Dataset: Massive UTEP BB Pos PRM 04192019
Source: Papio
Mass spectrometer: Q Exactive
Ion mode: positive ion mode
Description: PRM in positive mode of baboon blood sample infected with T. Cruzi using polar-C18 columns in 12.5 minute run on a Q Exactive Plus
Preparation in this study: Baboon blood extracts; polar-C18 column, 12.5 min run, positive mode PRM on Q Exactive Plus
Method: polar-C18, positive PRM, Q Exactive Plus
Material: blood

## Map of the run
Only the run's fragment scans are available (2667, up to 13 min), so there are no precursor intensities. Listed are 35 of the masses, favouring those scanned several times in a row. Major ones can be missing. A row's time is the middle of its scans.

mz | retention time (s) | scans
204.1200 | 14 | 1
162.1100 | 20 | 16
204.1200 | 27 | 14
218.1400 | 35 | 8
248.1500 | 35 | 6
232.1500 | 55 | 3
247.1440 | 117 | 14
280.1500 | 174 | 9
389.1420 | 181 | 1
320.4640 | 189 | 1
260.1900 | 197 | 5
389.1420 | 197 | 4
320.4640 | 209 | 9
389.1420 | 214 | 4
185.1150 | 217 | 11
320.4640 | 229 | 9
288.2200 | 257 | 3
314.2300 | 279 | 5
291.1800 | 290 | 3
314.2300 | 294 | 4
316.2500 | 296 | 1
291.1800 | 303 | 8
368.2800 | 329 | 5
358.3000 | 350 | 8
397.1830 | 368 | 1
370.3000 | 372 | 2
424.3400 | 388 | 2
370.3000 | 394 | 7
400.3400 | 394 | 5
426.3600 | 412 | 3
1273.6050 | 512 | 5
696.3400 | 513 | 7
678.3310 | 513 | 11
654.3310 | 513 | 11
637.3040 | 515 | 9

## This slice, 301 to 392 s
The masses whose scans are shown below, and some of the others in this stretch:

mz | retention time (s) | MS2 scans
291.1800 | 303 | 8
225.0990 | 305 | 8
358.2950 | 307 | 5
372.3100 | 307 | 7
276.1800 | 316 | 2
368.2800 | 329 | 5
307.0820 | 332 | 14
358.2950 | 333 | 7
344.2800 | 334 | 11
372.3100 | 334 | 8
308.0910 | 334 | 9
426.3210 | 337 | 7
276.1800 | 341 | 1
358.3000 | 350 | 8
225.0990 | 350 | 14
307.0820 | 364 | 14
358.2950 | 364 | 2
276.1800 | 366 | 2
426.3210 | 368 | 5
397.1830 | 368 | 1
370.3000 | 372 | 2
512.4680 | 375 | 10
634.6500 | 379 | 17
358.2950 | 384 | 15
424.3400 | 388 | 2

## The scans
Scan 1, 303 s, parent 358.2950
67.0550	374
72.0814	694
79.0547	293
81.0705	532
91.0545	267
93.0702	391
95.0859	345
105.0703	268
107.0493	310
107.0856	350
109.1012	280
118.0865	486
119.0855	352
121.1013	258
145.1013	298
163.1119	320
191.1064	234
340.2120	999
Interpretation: Tentative composition C20H40NO4+. This scan alone may not settle the call.
Peak assignments:
67.0550: C5H7+
72.0814: C4H10N+
79.0547: C6H7+
81.0705: C6H9+
91.0545: C7H7+
93.0702: C7H9+
95.0859: C7H11+
105.0703: C8H9+
107.0493: C7H7O+
107.0856: C8H11+
109.1012: C8H13+
118.0865: C5H12NO2+
119.0855: C9H11+
121.1013: C9H13+
145.1013: C11H13+
163.1119: C11H15O+
191.1064: C12H15O2+

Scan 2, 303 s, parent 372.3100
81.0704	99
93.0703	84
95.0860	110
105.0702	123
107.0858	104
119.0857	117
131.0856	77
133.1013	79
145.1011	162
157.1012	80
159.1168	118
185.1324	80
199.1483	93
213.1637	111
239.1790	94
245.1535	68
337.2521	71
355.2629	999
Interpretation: The ion is C21H42NO4+. This scan alone may not settle the call. Much of the strong signal is not assigned to this ion.

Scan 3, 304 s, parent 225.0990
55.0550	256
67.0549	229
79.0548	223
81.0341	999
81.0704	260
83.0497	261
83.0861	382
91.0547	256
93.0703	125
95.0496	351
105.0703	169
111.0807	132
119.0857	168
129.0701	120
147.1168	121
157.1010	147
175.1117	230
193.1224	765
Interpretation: Fragments with one fitting formula: 129.0701 C10H9+, 119.0857 C9H11+, 105.0703 C8H9+, 93.0703 C7H9+, 91.0547 C7H7+, 83.0861 C6H11+, 81.0704 C6H9+, 79.0548 C6H7+, 67.0549 C5H7+, 55.0550 C4H7+. Often a marker: 91.0547 (benzyl or tropylium); isomers are possible.

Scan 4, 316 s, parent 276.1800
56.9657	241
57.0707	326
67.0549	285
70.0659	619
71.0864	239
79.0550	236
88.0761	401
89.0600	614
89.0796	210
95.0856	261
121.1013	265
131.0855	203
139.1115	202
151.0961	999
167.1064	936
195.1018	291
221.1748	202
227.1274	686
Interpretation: Tentative composition C13H26NO5+.
Peak assignments:
57.0707: C4H9+
67.0549: C5H7+
71.0864: C5H11+
79.0550: C6H7+
89.0600: C4H9O2+
95.0856: C7H11+
121.1013: C9H13+
131.0855: C10H11+
139.1115: C9H15O+
151.0961: C6H15O4+
167.1064: C10H15O2+
195.1018: C11H15O3+
221.1748: C11H25O4+ (C2HNO lost)
227.1274: C12H19O4+

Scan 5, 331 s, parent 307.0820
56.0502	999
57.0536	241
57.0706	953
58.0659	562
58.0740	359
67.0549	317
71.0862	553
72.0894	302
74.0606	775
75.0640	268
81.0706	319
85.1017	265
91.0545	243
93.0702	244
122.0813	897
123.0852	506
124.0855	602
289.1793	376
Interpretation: Tentative composition C15H15O7+. The call may need more than this one scan.

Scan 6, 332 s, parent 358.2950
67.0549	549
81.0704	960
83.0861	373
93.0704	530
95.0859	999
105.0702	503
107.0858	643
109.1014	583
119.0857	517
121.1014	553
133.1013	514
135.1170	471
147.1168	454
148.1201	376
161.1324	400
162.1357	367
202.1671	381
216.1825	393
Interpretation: Tentative composition C20H40NO4+. This scan alone may not settle the call.
Peak assignments:
67.0549: C5H7+
81.0704: C6H9+
83.0861: C6H11+
93.0704: C7H9+
95.0859: C7H11+
105.0702: C8H9+
107.0858: C8H11+
109.1014: C8H13+
119.0857: C9H11+
121.1014: C9H13+
133.1013: C10H13+
135.1170: C10H15+
147.1168: C11H15+
161.1324: C12H17+

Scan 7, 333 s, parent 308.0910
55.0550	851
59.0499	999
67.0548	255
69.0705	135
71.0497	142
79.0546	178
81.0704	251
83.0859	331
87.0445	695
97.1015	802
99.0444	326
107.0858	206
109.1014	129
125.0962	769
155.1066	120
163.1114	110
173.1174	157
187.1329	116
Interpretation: Candidate ion formulas, none certain: C10H18N3O6S+ 0.16. Fragments with one fitting formula: 109.1014 C8H13+, 107.0858 C8H11+, 97.1015 C7H13+, 87.0445 C4H7O2+, 83.0859 C6H11+, 81.0704 C6H9+, 79.0546 C6H7+, 69.0705 C5H9+, 67.0548 C5H7+, 59.0499 C3H7O+, 55.0550 C4H7+.

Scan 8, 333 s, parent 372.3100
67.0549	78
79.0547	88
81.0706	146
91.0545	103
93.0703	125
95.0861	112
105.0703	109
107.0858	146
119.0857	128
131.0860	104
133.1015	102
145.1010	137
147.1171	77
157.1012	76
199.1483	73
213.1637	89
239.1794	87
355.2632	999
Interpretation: The ion is C21H42NO4+. This scan alone may not settle the call.
Peak assignments:
67.0549: C5H7+
79.0547: C6H7+
81.0706: C6H9+
91.0545: C7H7+
93.0703: C7H9+
95.0861: C7H11+
105.0703: C8H9+
107.0858: C8H11+
119.0857: C9H11+
131.0860: C10H11+
133.1015: C10H13+
145.1010: C11H13+
147.1171: C11H15+
157.1012: C12H13+
199.1483: C15H19+

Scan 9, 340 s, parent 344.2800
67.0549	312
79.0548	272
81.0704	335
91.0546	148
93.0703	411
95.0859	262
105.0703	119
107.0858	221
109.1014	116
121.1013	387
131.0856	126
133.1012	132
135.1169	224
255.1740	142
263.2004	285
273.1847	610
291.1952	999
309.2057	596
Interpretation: The ion is C19H38NO4+. This scan alone may not settle the call.
Peak assignments:
67.0549: C5H7+
79.0548: C6H7+
81.0704: C6H9+
91.0546: C7H7+
93.0703: C7H9+
95.0859: C7H11+
105.0703: C8H9+
107.0858: C8H11+
109.1014: C8H13+
121.1013: C9H13+
131.0856: C10H11+
133.1012: C10H13+
135.1169: C10H15+
263.2004: C17H27O2+

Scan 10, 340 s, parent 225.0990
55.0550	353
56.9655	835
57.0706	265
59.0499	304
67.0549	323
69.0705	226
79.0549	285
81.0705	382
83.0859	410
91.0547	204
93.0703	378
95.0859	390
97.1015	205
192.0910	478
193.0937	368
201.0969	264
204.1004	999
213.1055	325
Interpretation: Fragments with one fitting formula: 95.0859 C7H11+, 93.0703 C7H9+, 91.0547 C7H7+, 83.0859 C6H11+, 81.0705 C6H9+, 79.0549 C6H7+, 69.0705 C5H9+, 67.0549 C5H7+, 59.0499 C3H7O+, 57.0706 C4H9+, 55.0550 C4H7+. Often a marker: 91.0547 (benzyl or tropylium); isomers are possible.

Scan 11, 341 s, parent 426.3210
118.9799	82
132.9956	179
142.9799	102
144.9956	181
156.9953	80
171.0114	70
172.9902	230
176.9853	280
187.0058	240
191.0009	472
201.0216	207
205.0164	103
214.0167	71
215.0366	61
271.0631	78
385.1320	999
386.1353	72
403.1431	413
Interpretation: The ion is C24H44NO5+. This scan alone may not settle the call. Much of the strong signal is not assigned to this ion.

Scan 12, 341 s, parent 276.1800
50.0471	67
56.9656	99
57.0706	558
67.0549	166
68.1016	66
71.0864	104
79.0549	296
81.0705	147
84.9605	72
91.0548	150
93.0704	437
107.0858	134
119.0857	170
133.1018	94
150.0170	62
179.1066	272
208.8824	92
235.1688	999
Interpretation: Tentative composition C13H26NO5+. This scan alone may not settle the call.
Peak assignments:
57.0706: C4H9+
67.0549: C5H7+
71.0864: C5H11+
79.0549: C6H7+
81.0705: C6H9+
91.0548: C7H7+
93.0704: C7H9+
107.0858: C8H11+
119.0857: C9H11+
133.1018: C10H13+
179.1066: C11H15O2+

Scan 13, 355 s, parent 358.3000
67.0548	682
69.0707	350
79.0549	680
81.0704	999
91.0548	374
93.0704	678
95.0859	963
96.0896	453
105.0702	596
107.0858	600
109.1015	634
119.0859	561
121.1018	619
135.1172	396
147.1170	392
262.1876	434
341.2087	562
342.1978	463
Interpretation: Fragments with one fitting formula: 147.1170 C11H15+, 135.1172 C10H15+, 121.1018 C9H13+, 119.0859 C9H11+, 109.1015 C8H13+, 107.0858 C8H11+, 105.0702 C8H9+, 95.0859 C7H11+, 93.0704 C7H9+, 91.0548 C7H7+, 81.0704 C6H9+, 79.0549 C6H7+, 69.0707 C5H9+, 67.0548 C5H7+. Often a marker: 91.0548 (benzyl or tropylium); isomers are possible.

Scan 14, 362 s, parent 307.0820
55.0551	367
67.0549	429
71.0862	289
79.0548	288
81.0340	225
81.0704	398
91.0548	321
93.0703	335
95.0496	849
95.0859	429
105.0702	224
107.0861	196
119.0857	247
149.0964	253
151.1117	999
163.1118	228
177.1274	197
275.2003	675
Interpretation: Fragments with one fitting formula: 119.0857 C9H11+, 107.0861 C8H11+, 105.0702 C8H9+, 95.0859 C7H11+, 93.0703 C7H9+, 91.0548 C7H7+, 81.0704 C6H9+, 79.0548 C6H7+, 71.0862 C5H11+, 67.0549 C5H7+, 55.0551 C4H7+. Often a marker: 91.0548 (benzyl or tropylium); isomers are possible.

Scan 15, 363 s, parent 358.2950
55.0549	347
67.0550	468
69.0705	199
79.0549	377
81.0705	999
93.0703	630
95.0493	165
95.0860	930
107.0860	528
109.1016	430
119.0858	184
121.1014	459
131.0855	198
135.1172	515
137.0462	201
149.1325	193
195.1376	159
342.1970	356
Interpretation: The ion is C20H40NO4+.
Peak assignments:
55.0549: C4H7+
67.0550: C5H7+
69.0705: C5H9+
79.0549: C6H7+
81.0705: C6H9+
93.0703: C7H9+
95.0493: C6H7O+
95.0860: C7H11+
107.0860: C8H11+
109.1016: C8H13+
119.0858: C9H11+
121.1014: C9H13+
131.0855: C10H11+
135.1172: C10H15+
149.1325: C11H17+
195.1376: C12H19O2+

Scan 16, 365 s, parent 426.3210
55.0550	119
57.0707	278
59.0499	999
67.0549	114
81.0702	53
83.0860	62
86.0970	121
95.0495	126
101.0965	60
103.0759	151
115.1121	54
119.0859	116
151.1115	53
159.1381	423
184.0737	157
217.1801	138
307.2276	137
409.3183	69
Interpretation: C24H44NO5+; most likely C24H40O5 as [M+NH4]+. No structure assigned. This scan alone may not settle the call.
Peak assignments:
55.0550: C4H7+
57.0707: C4H9+
59.0499: C3H7O+
67.0549: C5H7+
81.0702: C6H9+
83.0860: C6H11+
95.0495: C6H7O+
101.0965: C6H13O+
103.0759: C5H11O2+
115.1121: C7H15O+
119.0859: C9H11+
151.1115: C10H15O+
159.1381: C9H19O2+
217.1801: C12H25O3+
307.2276: C19H31O3+

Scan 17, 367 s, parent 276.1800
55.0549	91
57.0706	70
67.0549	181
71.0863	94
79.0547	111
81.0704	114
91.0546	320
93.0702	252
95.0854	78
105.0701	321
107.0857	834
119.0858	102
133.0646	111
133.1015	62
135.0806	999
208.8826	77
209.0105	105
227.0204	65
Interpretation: Tentative composition C13H26NO5+.
Peak assignments:
55.0549: C4H7+
57.0706: C4H9+
67.0549: C5H7+
71.0863: C5H11+
79.0547: C6H7+
81.0704: C6H9+
91.0546: C7H7+
93.0702: C7H9+
95.0854: C7H11+
105.0701: C8H9+
107.0857: C8H11+
119.0858: C9H11+
133.0646: C9H9O+
133.1015: C10H13+
135.0806: C9H11O+

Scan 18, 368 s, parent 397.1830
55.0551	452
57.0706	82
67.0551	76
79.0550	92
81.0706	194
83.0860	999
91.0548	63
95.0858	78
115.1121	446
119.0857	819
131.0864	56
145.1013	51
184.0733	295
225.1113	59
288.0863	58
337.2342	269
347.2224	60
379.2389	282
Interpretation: Candidate ion formulas, none certain: C20H29O8+ 0.12. Fragments with one fitting formula: 145.1013 C11H13+, 131.0864 C10H11+, 119.0857 C9H11+, 95.0858 C7H11+, 91.0548 C7H7+, 83.0860 C6H11+, 81.0706 C6H9+, 79.0550 C6H7+, 67.0551 C5H7+, 57.0706 C4H9+, 55.0551 C4H7+.

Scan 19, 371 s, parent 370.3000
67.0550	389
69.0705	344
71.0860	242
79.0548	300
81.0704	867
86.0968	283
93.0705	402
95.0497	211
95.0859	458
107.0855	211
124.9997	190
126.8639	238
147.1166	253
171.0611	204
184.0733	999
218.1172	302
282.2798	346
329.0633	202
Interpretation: Fragments with one fitting formula: 95.0859 C7H11+, 93.0705 C7H9+, 86.0968 C5H12N+, 81.0704 C6H9+, 79.0548 C6H7+, 71.0860 C5H11+, 69.0705 C5H9+, 67.0550 C5H7+.

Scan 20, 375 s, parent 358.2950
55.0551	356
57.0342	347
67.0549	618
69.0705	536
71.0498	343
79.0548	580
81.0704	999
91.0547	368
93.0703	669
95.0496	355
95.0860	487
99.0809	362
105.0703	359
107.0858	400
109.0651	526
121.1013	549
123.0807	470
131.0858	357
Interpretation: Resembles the [M+NH4]+ spectrum of 14-hydroxy-14-(hydroxymethyl)-5,9-dimethyltetracyclo[11.2.1.0,.0,]hexadecane-5-carboxylic acid (CC1(C(=O)O)CCCC2(C)C3CCC4CC3(CCC12)CC4(O)CO, m/z 354.2639); the precursor differs by +H4. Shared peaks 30, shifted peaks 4. That gives C20H36O4 ([M+NH4]+). The link is tentative.
Peak assignments:
55.0551: C4H7+
57.0342: C3H5O+
67.0549: C5H7+
69.0705: C5H9+
71.0498: C4H7O+
79.0548: C6H7+
81.0704: C6H9+
91.0547: C7H7+
93.0703: C7H9+
95.0496: C6H7O+
95.0860: C7H11+
99.0809: C6H11O+
105.0703: C8H9+
107.0858: C8H11+
109.0651: C7H9O+
121.1013: C9H13+
123.0807: C8H11O+
131.0858: C10H11+

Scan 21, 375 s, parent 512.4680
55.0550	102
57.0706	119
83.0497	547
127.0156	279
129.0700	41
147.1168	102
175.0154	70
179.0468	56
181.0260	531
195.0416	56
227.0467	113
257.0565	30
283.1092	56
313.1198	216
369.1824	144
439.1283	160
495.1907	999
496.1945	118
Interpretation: Fragments with one fitting formula: 57.0706 C4H9+, 55.0550 C4H7+.

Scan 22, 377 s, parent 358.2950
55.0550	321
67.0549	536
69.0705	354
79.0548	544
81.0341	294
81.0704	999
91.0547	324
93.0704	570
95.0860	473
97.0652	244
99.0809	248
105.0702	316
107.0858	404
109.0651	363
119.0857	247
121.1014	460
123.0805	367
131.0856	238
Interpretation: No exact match. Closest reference: 14-hydroxy-14-(hydroxymethyl)-5,9-dimethyltetracyclo[11.2.1.0,.0,]hexadecane-5-carboxylic acid, CC1(C(=O)O)CCCC2(C)C3CCC4CC3(CCC12)CC4(O)CO ([M+NH4]+ 354.2639), shifted by +4.0313 (+H4). 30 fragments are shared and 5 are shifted. That gives C20H36O4 ([M+NH4]+). Most simply four more hydrogens, position undetermined. The formula is firmer than the structure.
Peak assignments:
55.0550: C4H7+
67.0549: C5H7+
69.0705: C5H9+
79.0548: C6H7+
81.0704: C6H9+
91.0547: C7H7+
93.0704: C7H9+
95.0860: C7H11+
97.0652: C6H9O+
99.0809: C6H11O+
105.0702: C8H9+
107.0858: C8H11+
109.0651: C7H9O+
119.0857: C9H11+
121.1014: C9H13+
123.0805: C8H11O+
131.0856: C10H11+

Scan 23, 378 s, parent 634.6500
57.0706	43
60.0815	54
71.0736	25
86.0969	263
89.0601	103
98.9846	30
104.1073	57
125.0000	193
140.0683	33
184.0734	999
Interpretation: Fragments with one fitting formula: 104.1073 C5H14NO+, 89.0601 C4H9O2+, 86.0969 C5H12N+, 60.0815 C3H10N+.

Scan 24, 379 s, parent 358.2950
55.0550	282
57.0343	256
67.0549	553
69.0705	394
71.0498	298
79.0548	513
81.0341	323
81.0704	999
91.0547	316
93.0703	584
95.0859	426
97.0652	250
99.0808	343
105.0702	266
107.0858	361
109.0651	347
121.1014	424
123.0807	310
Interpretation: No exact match. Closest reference: 14-hydroxy-14-(hydroxymethyl)-5,9-dimethyltetracyclo[11.2.1.0,.0,]hexadecane-5-carboxylic acid, CC1(C(=O)O)CCCC2(C)C3CCC4CC3(CCC12)CC4(O)CO ([M+NH4]+ 354.2639), shifted by +4.0313 (+H4). 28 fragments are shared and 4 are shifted. That gives C20H36O4 ([M+NH4]+). Treat the relationship as a lead only.
Peak assignments:
55.0550: C4H7+
57.0343: C3H5O+
67.0549: C5H7+
69.0705: C5H9+
71.0498: C4H7O+
79.0548: C6H7+
81.0704: C6H9+
91.0547: C7H7+
93.0703: C7H9+
95.0859: C7H11+
97.0652: C6H9O+
99.0808: C6H11O+
105.0702: C8H9+
107.0858: C8H11+
109.0651: C7H9O+
121.1014: C9H13+
123.0807: C8H11O+

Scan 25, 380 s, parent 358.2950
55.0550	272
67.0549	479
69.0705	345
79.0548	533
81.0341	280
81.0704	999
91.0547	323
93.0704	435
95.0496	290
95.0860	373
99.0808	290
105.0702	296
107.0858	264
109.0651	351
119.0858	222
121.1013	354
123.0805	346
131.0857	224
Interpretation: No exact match. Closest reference: 14-hydroxy-14-(hydroxymethyl)-5,9-dimethyltetracyclo[11.2.1.0,.0,]hexadecane-5-carboxylic acid, CC1(C(=O)O)CCCC2(C)C3CCC4CC3(CCC12)CC4(O)CO ([M+NH4]+ 354.2639), shifted by +4.0313 (+H4). 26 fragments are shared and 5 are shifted. That gives C20H36O4 ([M+NH4]+). The scaffold is a hypothesis.
Peak assignments:
55.0550: C4H7+
67.0549: C5H7+
69.0705: C5H9+
79.0548: C6H7+
81.0704: C6H9+
91.0547: C7H7+
93.0704: C7H9+
95.0496: C6H7O+
95.0860: C7H11+
99.0808: C6H11O+
105.0702: C8H9+
107.0858: C8H11+
109.0651: C7H9O+
119.0858: C9H11+
121.1013: C9H13+
123.0805: C8H11O+
131.0857: C10H11+

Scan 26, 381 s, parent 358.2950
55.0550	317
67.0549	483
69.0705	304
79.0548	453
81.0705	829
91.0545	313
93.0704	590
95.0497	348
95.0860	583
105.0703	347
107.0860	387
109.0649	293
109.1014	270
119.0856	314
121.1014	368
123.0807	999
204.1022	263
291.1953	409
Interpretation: The ion is C20H40NO4+.
Peak assignments:
55.0550: C4H7+
67.0549: C5H7+
69.0705: C5H9+
79.0548: C6H7+
81.0705: C6H9+
91.0545: C7H7+
93.0704: C7H9+
95.0497: C6H7O+
95.0860: C7H11+
105.0703: C8H9+
107.0860: C8H11+
109.0649: C7H9O+
109.1014: C8H13+
119.0856: C9H11+
121.1014: C9H13+
123.0807: C8H11O+

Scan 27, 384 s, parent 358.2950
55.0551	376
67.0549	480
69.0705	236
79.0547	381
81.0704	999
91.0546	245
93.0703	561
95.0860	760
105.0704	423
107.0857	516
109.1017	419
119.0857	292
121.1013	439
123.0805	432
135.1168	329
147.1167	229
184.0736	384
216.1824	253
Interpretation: Level 3: related to the [M+NH4]+ ion of 14-hydroxy-14-(hydroxymethyl)-5,9-dimethyltetracyclo[11.2.1.0,.0,]hexadecane-5-carboxylic acid, CC1(C(=O)O)CCCC2(C)C3CCC4CC3(CCC12)CC4(O)CO, with +H4 (+4.0313 Da). (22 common, 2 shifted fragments) That gives C20H36O4 ([M+NH4]+). The link is tentative.
Peak assignments:
55.0551: C4H7+
67.0549: C5H7+
69.0705: C5H9+
79.0547: C6H7+
81.0704: C6H9+
91.0546: C7H7+
93.0703: C7H9+
95.0860: C7H11+
105.0704: C8H9+
107.0857: C8H11+
109.1017: C8H13+
119.0857: C9H11+
121.1013: C9H13+
123.0805: C8H11O+
135.1168: C10H15+
147.1167: C11H15+

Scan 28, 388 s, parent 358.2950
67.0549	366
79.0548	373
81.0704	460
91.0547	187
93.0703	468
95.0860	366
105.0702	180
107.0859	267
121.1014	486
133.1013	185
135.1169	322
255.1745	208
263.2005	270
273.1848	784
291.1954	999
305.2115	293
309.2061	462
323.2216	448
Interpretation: The ion is C20H40NO4+. This scan alone may not settle the call.
Peak assignments:
67.0549: C5H7+
79.0548: C6H7+
81.0704: C6H9+
91.0547: C7H7+
93.0703: C7H9+
95.0860: C7H11+
105.0702: C8H9+
107.0859: C8H11+
121.1014: C9H13+
133.1013: C10H13+
135.1169: C10H15+
263.2005: C17H27O2+

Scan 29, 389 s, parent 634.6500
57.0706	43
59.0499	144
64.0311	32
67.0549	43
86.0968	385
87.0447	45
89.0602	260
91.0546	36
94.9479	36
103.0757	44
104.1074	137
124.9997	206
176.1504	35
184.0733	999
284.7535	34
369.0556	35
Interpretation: Fragments with one fitting formula: 104.1074 C5H14NO+, 89.0602 C4H9O2+, 86.0968 C5H12N+, 59.0499 C3H7O+. Often a marker: 89.0602 (polyethylene glycol unit); isomers are possible.

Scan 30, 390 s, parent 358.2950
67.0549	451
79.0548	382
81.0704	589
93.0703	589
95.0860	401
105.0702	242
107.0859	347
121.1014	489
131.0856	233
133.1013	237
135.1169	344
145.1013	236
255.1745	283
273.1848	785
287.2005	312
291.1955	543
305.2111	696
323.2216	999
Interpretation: The ion is C20H40NO4+. This scan alone may not settle the call.
Peak assignments:
67.0549: C5H7+
79.0548: C6H7+
81.0704: C6H9+
93.0703: C7H9+
95.0860: C7H11+
105.0702: C8H9+
107.0859: C8H11+
121.1014: C9H13+
131.0856: C10H11+
133.1013: C10H13+
135.1169: C10H15+
145.1013: C11H13+

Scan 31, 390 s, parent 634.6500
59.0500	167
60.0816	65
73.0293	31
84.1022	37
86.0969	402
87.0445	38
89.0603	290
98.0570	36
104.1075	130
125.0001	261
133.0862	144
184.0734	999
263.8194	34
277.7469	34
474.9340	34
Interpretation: Fragments with one fitting formula: 104.1075 C5H14NO+, 89.0603 C4H9O2+, 86.0969 C5H12N+, 60.0816 C3H10N+, 59.0500 C3H7O+. Often a marker: 89.0603 (polyethylene glycol unit); isomers are possible.

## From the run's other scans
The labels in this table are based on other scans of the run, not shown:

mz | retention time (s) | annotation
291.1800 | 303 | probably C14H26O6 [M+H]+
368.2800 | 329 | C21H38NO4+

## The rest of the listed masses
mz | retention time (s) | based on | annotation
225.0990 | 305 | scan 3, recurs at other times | unknown (perhaps background, or a peak's tail)
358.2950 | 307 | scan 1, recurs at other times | tentatively C20H40NO4+ (perhaps background, or a peak's tail)
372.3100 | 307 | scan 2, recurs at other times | probably C21H42NO4+ (the spectrum may be mixed) (perhaps background, or a peak's tail)
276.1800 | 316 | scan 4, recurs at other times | tentatively C13H26NO5+ (perhaps background, or a peak's tail)
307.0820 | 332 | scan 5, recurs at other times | tentatively C15H15O7+ (perhaps background, or a peak's tail)
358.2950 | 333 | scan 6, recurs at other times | tentatively C20H40NO4+ (perhaps background, or a peak's tail)
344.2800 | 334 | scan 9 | probably C19H38NO4+
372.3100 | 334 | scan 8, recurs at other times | probably C21H42NO4+ (perhaps background, or a peak's tail)
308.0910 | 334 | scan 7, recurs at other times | unknown (perhaps background, or a peak's tail)
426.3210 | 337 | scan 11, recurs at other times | probably C24H44NO5+ (the spectrum may be mixed) (perhaps background, or a peak's tail)
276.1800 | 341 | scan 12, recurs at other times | tentatively C13H26NO5+ (perhaps background, or a peak's tail)
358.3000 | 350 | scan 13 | unknown
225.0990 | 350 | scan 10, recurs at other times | unknown (perhaps background, or a peak's tail)
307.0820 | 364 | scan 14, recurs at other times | unknown (perhaps background, or a peak's tail)
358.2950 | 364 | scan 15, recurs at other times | C20H40NO4+ (perhaps background, or a peak's tail)
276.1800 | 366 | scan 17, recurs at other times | tentatively C13H26NO5+ (perhaps background, or a peak's tail)
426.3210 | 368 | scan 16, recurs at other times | probably C24H40O5 [M+NH4]+ (perhaps background, or a peak's tail)
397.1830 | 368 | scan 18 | unknown
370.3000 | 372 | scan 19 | unknown
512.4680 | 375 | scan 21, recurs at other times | unknown (perhaps background, or a peak's tail)
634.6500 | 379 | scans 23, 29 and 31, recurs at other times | unknown (perhaps background, or a peak's tail)
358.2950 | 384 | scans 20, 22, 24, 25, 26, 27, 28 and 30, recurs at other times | probably C20H36O4 [M+NH4]+ (perhaps background, or a peak's tail)
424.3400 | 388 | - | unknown